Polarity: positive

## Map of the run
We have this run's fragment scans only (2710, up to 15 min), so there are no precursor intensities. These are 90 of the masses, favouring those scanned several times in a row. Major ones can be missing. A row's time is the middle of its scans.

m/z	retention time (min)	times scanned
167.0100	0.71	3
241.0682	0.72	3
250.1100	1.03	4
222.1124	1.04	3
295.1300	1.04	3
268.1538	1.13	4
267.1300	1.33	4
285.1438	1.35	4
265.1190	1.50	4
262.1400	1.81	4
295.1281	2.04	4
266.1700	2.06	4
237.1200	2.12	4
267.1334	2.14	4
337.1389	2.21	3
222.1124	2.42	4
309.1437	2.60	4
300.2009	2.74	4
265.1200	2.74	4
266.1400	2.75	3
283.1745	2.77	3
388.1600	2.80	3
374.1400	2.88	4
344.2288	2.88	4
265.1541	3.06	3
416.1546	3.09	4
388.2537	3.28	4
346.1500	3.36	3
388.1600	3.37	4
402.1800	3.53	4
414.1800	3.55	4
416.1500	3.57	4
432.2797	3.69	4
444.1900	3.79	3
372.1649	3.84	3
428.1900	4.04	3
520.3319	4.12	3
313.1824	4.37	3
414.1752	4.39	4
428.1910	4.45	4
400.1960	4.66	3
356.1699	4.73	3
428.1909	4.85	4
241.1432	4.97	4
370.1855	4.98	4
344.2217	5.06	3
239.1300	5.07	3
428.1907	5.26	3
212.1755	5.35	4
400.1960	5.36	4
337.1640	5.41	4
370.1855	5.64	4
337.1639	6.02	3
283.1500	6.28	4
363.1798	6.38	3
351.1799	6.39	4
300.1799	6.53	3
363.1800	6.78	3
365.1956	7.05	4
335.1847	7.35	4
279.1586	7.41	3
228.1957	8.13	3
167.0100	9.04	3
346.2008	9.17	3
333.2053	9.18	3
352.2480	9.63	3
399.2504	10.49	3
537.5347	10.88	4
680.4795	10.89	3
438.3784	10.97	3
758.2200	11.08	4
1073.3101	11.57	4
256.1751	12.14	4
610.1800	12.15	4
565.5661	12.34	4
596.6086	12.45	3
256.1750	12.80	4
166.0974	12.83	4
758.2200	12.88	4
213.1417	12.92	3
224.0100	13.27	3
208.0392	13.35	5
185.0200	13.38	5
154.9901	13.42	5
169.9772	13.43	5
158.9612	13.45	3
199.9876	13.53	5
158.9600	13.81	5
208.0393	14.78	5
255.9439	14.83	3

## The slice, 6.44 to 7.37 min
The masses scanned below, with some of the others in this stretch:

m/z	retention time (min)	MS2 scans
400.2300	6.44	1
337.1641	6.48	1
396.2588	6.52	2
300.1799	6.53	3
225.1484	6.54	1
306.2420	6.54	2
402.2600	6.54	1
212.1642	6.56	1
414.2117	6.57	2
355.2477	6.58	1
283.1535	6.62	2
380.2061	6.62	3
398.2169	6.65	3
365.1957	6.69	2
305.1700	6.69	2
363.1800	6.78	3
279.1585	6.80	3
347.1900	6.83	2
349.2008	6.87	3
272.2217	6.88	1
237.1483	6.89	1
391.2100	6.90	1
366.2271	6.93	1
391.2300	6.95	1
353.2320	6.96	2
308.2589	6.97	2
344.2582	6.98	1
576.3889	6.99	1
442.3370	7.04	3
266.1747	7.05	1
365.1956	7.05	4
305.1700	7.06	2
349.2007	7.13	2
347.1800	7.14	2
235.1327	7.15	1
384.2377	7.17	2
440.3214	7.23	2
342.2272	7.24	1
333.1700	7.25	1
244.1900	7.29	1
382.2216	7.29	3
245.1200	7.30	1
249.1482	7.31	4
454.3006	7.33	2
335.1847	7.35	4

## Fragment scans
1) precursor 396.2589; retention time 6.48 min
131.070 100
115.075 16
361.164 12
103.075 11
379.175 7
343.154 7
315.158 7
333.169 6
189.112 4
Tentative composition C18H38NO8+. (p = 0.53).
Peaks:
103.075: C5H11O2+
115.075: C6H11O2+
131.070: C6H11O3+
189.112: C9H17O4+

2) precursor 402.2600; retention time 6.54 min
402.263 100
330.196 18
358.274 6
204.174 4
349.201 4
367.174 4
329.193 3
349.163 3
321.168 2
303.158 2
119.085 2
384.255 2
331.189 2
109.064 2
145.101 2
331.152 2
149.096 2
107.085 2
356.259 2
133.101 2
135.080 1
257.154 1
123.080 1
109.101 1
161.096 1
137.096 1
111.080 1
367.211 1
By mass alone: 149.096 C10H13O+, 137.096 C9H13O+, 135.080 C9H11O+, 123.080 C8H11O+, 119.085 C9H11+, 111.080 C7H11O+, 109.101 C8H13+, 109.064 C7H9O+, 107.085 C8H11+.

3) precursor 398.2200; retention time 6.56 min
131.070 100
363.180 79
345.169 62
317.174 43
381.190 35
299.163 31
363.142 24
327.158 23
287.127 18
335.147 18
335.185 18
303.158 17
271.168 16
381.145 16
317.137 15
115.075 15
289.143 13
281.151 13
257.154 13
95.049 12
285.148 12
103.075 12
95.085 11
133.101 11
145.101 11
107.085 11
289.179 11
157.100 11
By mass alone: 131.070 C6H11O3+, 115.075 C6H11O2+, 107.085 C8H11+, 103.075 C5H11O2+, 95.085 C7H11+, 95.049 C6H7O+.

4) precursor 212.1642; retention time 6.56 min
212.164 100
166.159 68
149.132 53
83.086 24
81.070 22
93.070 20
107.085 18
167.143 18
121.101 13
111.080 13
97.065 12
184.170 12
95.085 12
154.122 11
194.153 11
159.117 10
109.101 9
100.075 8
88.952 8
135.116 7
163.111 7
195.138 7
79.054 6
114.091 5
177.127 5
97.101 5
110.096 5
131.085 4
Composition C12H22NO2+; not identified further. (p = 1.00).
Peaks:
79.054: C6H7+
81.070: C6H9+
83.086: C6H11+
93.070: C7H9+
95.085: C7H11+
97.065: C6H9O+
97.101: C7H13+
100.075: C5H10NO+
107.085: C8H11+
109.101: C8H13+
110.096: C7H12N+
111.080: C7H11O+
114.091: C6H12NO+ (C6H10O lost)
131.085: C10H11+
135.116: C10H15+ (C2H7NO2 lost)
149.132: C11H17+ (CH5NO2 lost)
154.122: C9H16NO+ (C3H6O lost)
163.111: C11H15O+
166.159: C11H20N+ (CH2O2 lost)
167.143: C11H19O+ (CH3NO lost)
177.127: C12H17O+ (H2O + NH3 lost)
184.170: C11H22NO+ (CO lost)
195.138: C12H19O2+ (NH3 lost)
212.164: C12H22NO2+ precursor

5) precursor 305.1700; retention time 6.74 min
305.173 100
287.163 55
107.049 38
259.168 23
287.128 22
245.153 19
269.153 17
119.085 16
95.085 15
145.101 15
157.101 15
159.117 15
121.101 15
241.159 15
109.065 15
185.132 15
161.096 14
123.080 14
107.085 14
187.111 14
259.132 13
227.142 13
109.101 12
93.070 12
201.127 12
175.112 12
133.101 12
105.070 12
By mass alone: 157.101 C12H13+, 123.080 C8H11O+, 119.085 C9H11+, 109.101 C8H13+, 109.065 C7H9O+, 107.085 C8H11+, 107.049 C7H7O+, 105.070 C8H9+, 95.085 C7H11+, 93.070 C7H9+.

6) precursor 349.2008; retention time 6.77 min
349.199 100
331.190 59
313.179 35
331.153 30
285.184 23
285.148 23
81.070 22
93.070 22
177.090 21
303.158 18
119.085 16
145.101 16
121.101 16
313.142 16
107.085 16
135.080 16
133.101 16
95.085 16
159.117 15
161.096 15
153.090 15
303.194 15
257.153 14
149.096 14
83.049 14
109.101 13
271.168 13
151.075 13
Likely formula C20H28O5 ([M+H]+, ion C20H29O5+). (p = 0.86).
Peaks:
81.070: C6H9+
83.049: C5H7O+
93.070: C7H9+
95.085: C7H11+
107.085: C8H11+
109.101: C8H13+
119.085: C9H11+
135.080: C9H11O+
149.096: C10H13O+
151.075: C9H11O2+
153.090: C9H13O2+
161.096: C11H13O+
177.090: C11H13O2+
257.153: C17H21O2+ (C3H8O3 lost)
271.168: C18H23O2+ (C2H6O3 lost)
285.148: C18H21O3+
285.184: C19H25O2+ (CH2O2 + H2O lost)
303.158: C18H23O4+ (C2H6O lost)
303.194: C19H27O3+ (CH2O2 lost)
313.179: C20H25O3+ (2 H2O lost)
331.190: C20H27O4+ (H2O lost)
349.199: C20H29O5+ precursor

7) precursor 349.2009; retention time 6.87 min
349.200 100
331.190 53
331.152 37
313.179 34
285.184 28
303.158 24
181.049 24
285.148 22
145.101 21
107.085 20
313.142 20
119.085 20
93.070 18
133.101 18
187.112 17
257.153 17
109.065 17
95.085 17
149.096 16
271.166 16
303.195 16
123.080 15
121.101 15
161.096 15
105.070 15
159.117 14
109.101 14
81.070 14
Likely formula C20H28O5 ([M+H]+, ion C20H29O5+). (p = 0.87).
Peaks:
81.070: C6H9+
93.070: C7H9+
95.085: C7H11+
105.070: C8H9+
107.085: C8H11+
109.065: C7H9O+
109.101: C8H13+
119.085: C9H11+
123.080: C8H11O+
149.096: C10H13O+
161.096: C11H13O+
181.049: C9H9O4+
187.112: C13H15O+
257.153: C17H21O2+ (C3H8O3 lost)
285.148: C18H21O3+
285.184: C19H25O2+ (CH2O2 + H2O lost)
303.158: C18H23O4+ (C2H6O lost)
303.195: C19H27O3+ (CH2O2 lost)
313.179: C20H25O3+ (2 H2O lost)
331.190: C20H27O4+ (H2O lost)
349.200: C20H29O5+ precursor

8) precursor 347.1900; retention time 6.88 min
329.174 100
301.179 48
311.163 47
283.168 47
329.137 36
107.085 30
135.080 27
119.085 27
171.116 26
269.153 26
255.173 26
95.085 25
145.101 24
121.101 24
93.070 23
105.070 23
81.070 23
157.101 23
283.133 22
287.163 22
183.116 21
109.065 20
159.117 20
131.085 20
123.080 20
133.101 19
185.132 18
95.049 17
Likely calcium adduct ion: CaC16H34NO2Cl+. (p = 0.64)

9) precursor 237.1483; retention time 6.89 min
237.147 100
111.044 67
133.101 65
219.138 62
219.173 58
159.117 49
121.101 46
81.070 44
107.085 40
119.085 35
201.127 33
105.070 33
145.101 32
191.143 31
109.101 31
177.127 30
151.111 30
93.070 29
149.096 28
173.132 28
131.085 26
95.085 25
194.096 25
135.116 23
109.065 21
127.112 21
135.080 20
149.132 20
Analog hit: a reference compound | CC1=C(CCC(C)CC(=O)O)C2(C)CCCC(C)(C)C2C(=O)C1 | [M+H]+ | delta -84.0939 | -C6H12. That gives C14H20O3 ([M+H]+). The scaffold is a hypothesis.
Peaks:
81.070: C6H9+
93.070: C7H9+
95.085: C7H11+
105.070: C8H9+
107.085: C8H11+
109.065: C7H9O+
109.101: C8H13+
119.085: C9H11+
131.085: C10H11+
135.080: C9H11O+
135.116: C10H15+
149.096: C10H13O+ (C4H8O2 lost)
149.132: C11H17+ (C3H4O3 lost)
151.111: C10H15O+ (C4H6O2 lost)
173.132: C13H17+ (CH2O2 + H2O lost)
177.127: C12H17O+ (C2H4O2 lost)
191.143: C13H19O+ (CH2O2 lost)
201.127: C14H17O+ (2 H2O lost)
219.138: C14H19O2+ (H2O lost)
237.147: C14H21O3+ precursor

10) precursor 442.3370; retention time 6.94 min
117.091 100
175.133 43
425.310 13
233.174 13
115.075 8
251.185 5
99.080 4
Likely PPG (7), CC(O)COC(C)COC(C)COC(C)COC(C)COC(C)COC(C)CO (C21H44O8, [M+NH4]+). (p = 0.76).
Ranked candidates for C21H44O8 [M+NH4]+:
PPG (7), CC(O)COC(C)COC(C)COC(C)COC(C)COC(C)COC(C)CO, p=0.76
CC(O)COCC(C)OCC(C)OCC(C)OCC(C)OCC(C)OCC(C)O, p=0.04
other, p=0.20
Peaks:
99.080: C6H11O+
115.075: C6H11O2+
117.091: C6H13O2+
175.133: C9H19O3+
233.174: C12H25O4+
251.185: C12H27O5+
425.310: C21H45O8+ (NH3 lost)

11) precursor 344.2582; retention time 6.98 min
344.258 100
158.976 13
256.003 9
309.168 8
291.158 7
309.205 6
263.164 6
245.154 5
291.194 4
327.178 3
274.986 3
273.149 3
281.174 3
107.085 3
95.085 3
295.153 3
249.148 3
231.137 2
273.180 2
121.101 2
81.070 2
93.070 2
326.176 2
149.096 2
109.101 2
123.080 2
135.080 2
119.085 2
By mass alone: 149.096 C10H13O+, 135.080 C9H11O+, 123.080 C8H11O+, 119.085 C9H11+, 109.101 C8H13+, 107.085 C8H11+, 95.085 C7H11+, 93.070 C7H9+, 81.070 C6H9+.

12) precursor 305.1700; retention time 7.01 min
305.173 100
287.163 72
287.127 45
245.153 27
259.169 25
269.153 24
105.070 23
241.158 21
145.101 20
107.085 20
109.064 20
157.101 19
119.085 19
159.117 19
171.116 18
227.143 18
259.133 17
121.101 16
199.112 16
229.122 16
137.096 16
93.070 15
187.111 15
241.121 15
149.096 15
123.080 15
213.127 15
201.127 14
Likely calcium adduct ion: CaC13H31NO2S+. (p = 0.53)

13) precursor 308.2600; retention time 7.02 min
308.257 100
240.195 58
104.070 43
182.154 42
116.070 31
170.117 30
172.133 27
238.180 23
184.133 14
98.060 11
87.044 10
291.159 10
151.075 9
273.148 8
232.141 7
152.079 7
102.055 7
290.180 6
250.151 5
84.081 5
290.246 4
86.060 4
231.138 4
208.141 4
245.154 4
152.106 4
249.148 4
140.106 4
Tentative composition C19H34NO2+. (p = 0.79).
Peaks:
84.081: C5H10N+
86.060: C4H8NO+
87.044: C4H7O2+
98.060: C5H8NO+
102.055: C4H8NO2+
104.070: C4H10NO2+
116.070: C5H10NO2+
140.106: C8H14NO+
151.075: C9H11O2+
152.106: C9H14NO+
170.117: C9H16NO2+
172.133: C9H18NO2+
182.154: C11H20NO+
184.133: C10H18NO2+
238.180: C14H24NO2+ (C5H10 lost)
240.195: C14H26NO2+ (C5H8 lost)
308.257: C19H34NO2+ precursor

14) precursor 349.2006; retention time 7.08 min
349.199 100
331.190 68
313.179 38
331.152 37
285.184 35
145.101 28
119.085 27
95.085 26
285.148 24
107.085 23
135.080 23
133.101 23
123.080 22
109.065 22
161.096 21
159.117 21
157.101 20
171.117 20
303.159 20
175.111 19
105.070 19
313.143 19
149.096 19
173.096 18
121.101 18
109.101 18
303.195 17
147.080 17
Likely formula C20H28O5 ([M+H]+, ion C20H29O5+). (p = 0.88).
Peaks:
95.085: C7H11+
105.070: C8H9+
107.085: C8H11+
109.065: C7H9O+
109.101: C8H13+
119.085: C9H11+
123.080: C8H11O+
135.080: C9H11O+
147.080: C10H11O+
149.096: C10H13O+
157.101: C12H13+
161.096: C11H13O+
171.117: C13H15+
173.096: C12H13O+
175.111: C12H15O+
285.148: C18H21O3+
285.184: C19H25O2+ (CH2O2 + H2O lost)
303.159: C18H23O4+ (C2H6O lost)
303.195: C19H27O3+ (CH2O2 lost)
313.179: C20H25O3+ (2 H2O lost)
331.190: C20H27O4+ (H2O lost)
349.199: C20H29O5+ precursor

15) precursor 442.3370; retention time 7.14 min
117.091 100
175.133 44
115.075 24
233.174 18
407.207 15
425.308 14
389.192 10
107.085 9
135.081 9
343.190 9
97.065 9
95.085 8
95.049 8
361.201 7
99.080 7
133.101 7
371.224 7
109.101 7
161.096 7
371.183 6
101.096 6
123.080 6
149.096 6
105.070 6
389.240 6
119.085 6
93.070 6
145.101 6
[M+NH4]+ of C21H44O8; probably PPG (7), CC(O)COC(C)COC(C)COC(C)COC(C)COC(C)COC(C)CO or a near isomer. (p = 0.76). Class: Organooxygen compounds.
Ranked candidates for C21H44O8 [M+NH4]+:
PPG (7), CC(O)COC(C)COC(C)COC(C)COC(C)COC(C)COC(C)CO, p=0.24
CC(O)COCC(C)OCC(C)OCC(C)OCC(C)OCC(C)OCC(C)O, p=0.03
OCCCOCCCOCCCOCCCOCCCOCCCOCCCO, p=0.03
other, p=0.70
Peaks:
93.070: C7H9+
95.049: C6H7O+
95.085: C7H11+
97.065: C6H9O+
99.080: C6H11O+
101.096: C6H13O+
105.070: C8H9+
107.085: C8H11+
109.101: C8H13+
115.075: C6H11O2+
117.091: C6H13O2+
119.085: C9H11+
123.080: C8H11O+
135.081: C9H11O+
149.096: C10H13O+
161.096: C11H13O+
175.133: C9H19O3+
233.174: C12H25O4+

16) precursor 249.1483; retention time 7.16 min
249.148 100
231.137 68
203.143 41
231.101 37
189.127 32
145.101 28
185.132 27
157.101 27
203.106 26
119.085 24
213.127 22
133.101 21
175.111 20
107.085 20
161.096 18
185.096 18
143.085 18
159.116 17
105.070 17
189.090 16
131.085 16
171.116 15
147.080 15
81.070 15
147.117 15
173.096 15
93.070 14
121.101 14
Likely formula C15H20O3 ([M+H]+, ion C15H21O3+). (p = 0.81). Class: Prenol lipids.
Peaks:
81.070: C6H9+
93.070: C7H9+
105.070: C8H9+
107.085: C8H11+
119.085: C9H11+
131.085: C10H11+
143.085: C11H11+
147.080: C10H11O+
147.117: C11H15+
157.101: C12H13+ (C3H8O3 lost)
161.096: C11H13O+ (C4H8O2 lost)
171.116: C13H15+ (C2H6O3 lost)
173.096: C12H13O+ (C3H8O2 lost)
175.111: C12H15O+ (C3H6O2 lost)
185.096: C13H13O+
185.132: C14H17+ (CH2O2 + H2O lost)
189.090: C12H13O2+ (C3H8O lost)
189.127: C13H17O+ (C2H4O2 lost)
203.106: C13H15O2+ (C2H6O lost)
203.143: C14H19O+ (CH2O2 lost)
213.127: C15H17O+ (2 H2O lost)
231.137: C15H19O2+ (H2O lost)
249.148: C15H21O3+ precursor

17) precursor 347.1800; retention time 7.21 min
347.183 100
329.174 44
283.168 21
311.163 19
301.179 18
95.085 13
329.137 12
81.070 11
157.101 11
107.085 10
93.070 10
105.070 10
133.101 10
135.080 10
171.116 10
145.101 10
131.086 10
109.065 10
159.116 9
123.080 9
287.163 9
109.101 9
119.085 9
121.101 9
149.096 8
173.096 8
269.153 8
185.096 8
By mass alone: 171.116 C13H15+, 157.101 C12H13+, 149.096 C10H13O+, 135.080 C9H11O+, 131.086 C10H11+, 123.080 C8H11O+, 119.085 C9H11+, 109.101 C8H13+, 109.065 C7H9O+, 107.085 C8H11+, 105.070 C8H9+, 95.085 C7H11+, 93.070 C7H9+, 81.070 C6H9+.

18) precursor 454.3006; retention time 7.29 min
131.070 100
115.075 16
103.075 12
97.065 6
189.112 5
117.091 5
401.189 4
Candidate ion formulas, none certain: C21H44NO9+, score 0.62. Top candidate: [M+NH4]+ of C21H40O9. Assuming C21H44NO9+: fragment formulas: 189.112 C9H17O4+, 131.070 C6H11O3+, 117.091 C6H13O2+, 115.075 C6H11O2+, 103.075 C5H11O2+, 97.065 C6H9O+.

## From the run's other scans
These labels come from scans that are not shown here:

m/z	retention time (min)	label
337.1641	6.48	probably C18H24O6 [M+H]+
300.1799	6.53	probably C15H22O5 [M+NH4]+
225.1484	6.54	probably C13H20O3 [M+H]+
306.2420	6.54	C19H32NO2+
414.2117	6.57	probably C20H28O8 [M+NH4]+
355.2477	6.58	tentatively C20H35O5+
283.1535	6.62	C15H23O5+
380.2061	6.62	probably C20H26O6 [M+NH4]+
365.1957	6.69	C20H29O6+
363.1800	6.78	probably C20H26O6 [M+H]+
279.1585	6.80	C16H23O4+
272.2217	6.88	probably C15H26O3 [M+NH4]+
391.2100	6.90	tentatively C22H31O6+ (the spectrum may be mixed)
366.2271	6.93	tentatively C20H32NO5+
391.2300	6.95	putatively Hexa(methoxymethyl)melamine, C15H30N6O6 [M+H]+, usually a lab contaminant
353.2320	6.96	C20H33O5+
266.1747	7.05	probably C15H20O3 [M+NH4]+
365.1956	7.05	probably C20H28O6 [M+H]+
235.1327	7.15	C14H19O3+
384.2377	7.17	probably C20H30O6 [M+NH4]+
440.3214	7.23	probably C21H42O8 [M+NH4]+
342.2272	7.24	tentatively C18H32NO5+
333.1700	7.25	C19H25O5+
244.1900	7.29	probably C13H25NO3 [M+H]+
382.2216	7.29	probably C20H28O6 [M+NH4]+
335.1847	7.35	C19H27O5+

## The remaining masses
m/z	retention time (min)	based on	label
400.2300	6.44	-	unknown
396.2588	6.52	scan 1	tentatively C18H38NO8+
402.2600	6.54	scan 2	unknown
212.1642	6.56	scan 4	C12H22NO2+
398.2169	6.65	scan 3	unknown
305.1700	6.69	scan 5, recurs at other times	unknown (perhaps background, or a peak's tail)
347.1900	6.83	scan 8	probably a calcium adduct ion
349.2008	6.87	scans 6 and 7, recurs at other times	probably C20H28O5 [M+H]+ (perhaps background, or a peak's tail)
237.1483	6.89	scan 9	probably C14H20O3 [M+H]+
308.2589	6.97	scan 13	tentatively C19H34NO2+
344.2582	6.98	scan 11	unknown
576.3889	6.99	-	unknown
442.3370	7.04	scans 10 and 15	likely PPG (7), C21H44O8 [M+NH4]+, usually a lab contaminant
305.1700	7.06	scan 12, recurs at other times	probably a calcium adduct ion (perhaps background, or a peak's tail)
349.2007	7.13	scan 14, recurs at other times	probably C20H28O5 [M+H]+ (perhaps background, or a peak's tail)
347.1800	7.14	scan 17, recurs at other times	unknown (perhaps background, or a peak's tail)
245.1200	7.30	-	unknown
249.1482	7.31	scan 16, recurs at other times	probably C15H20O3 [M+H]+ (perhaps background, or a peak's tail)
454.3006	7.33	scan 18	unknown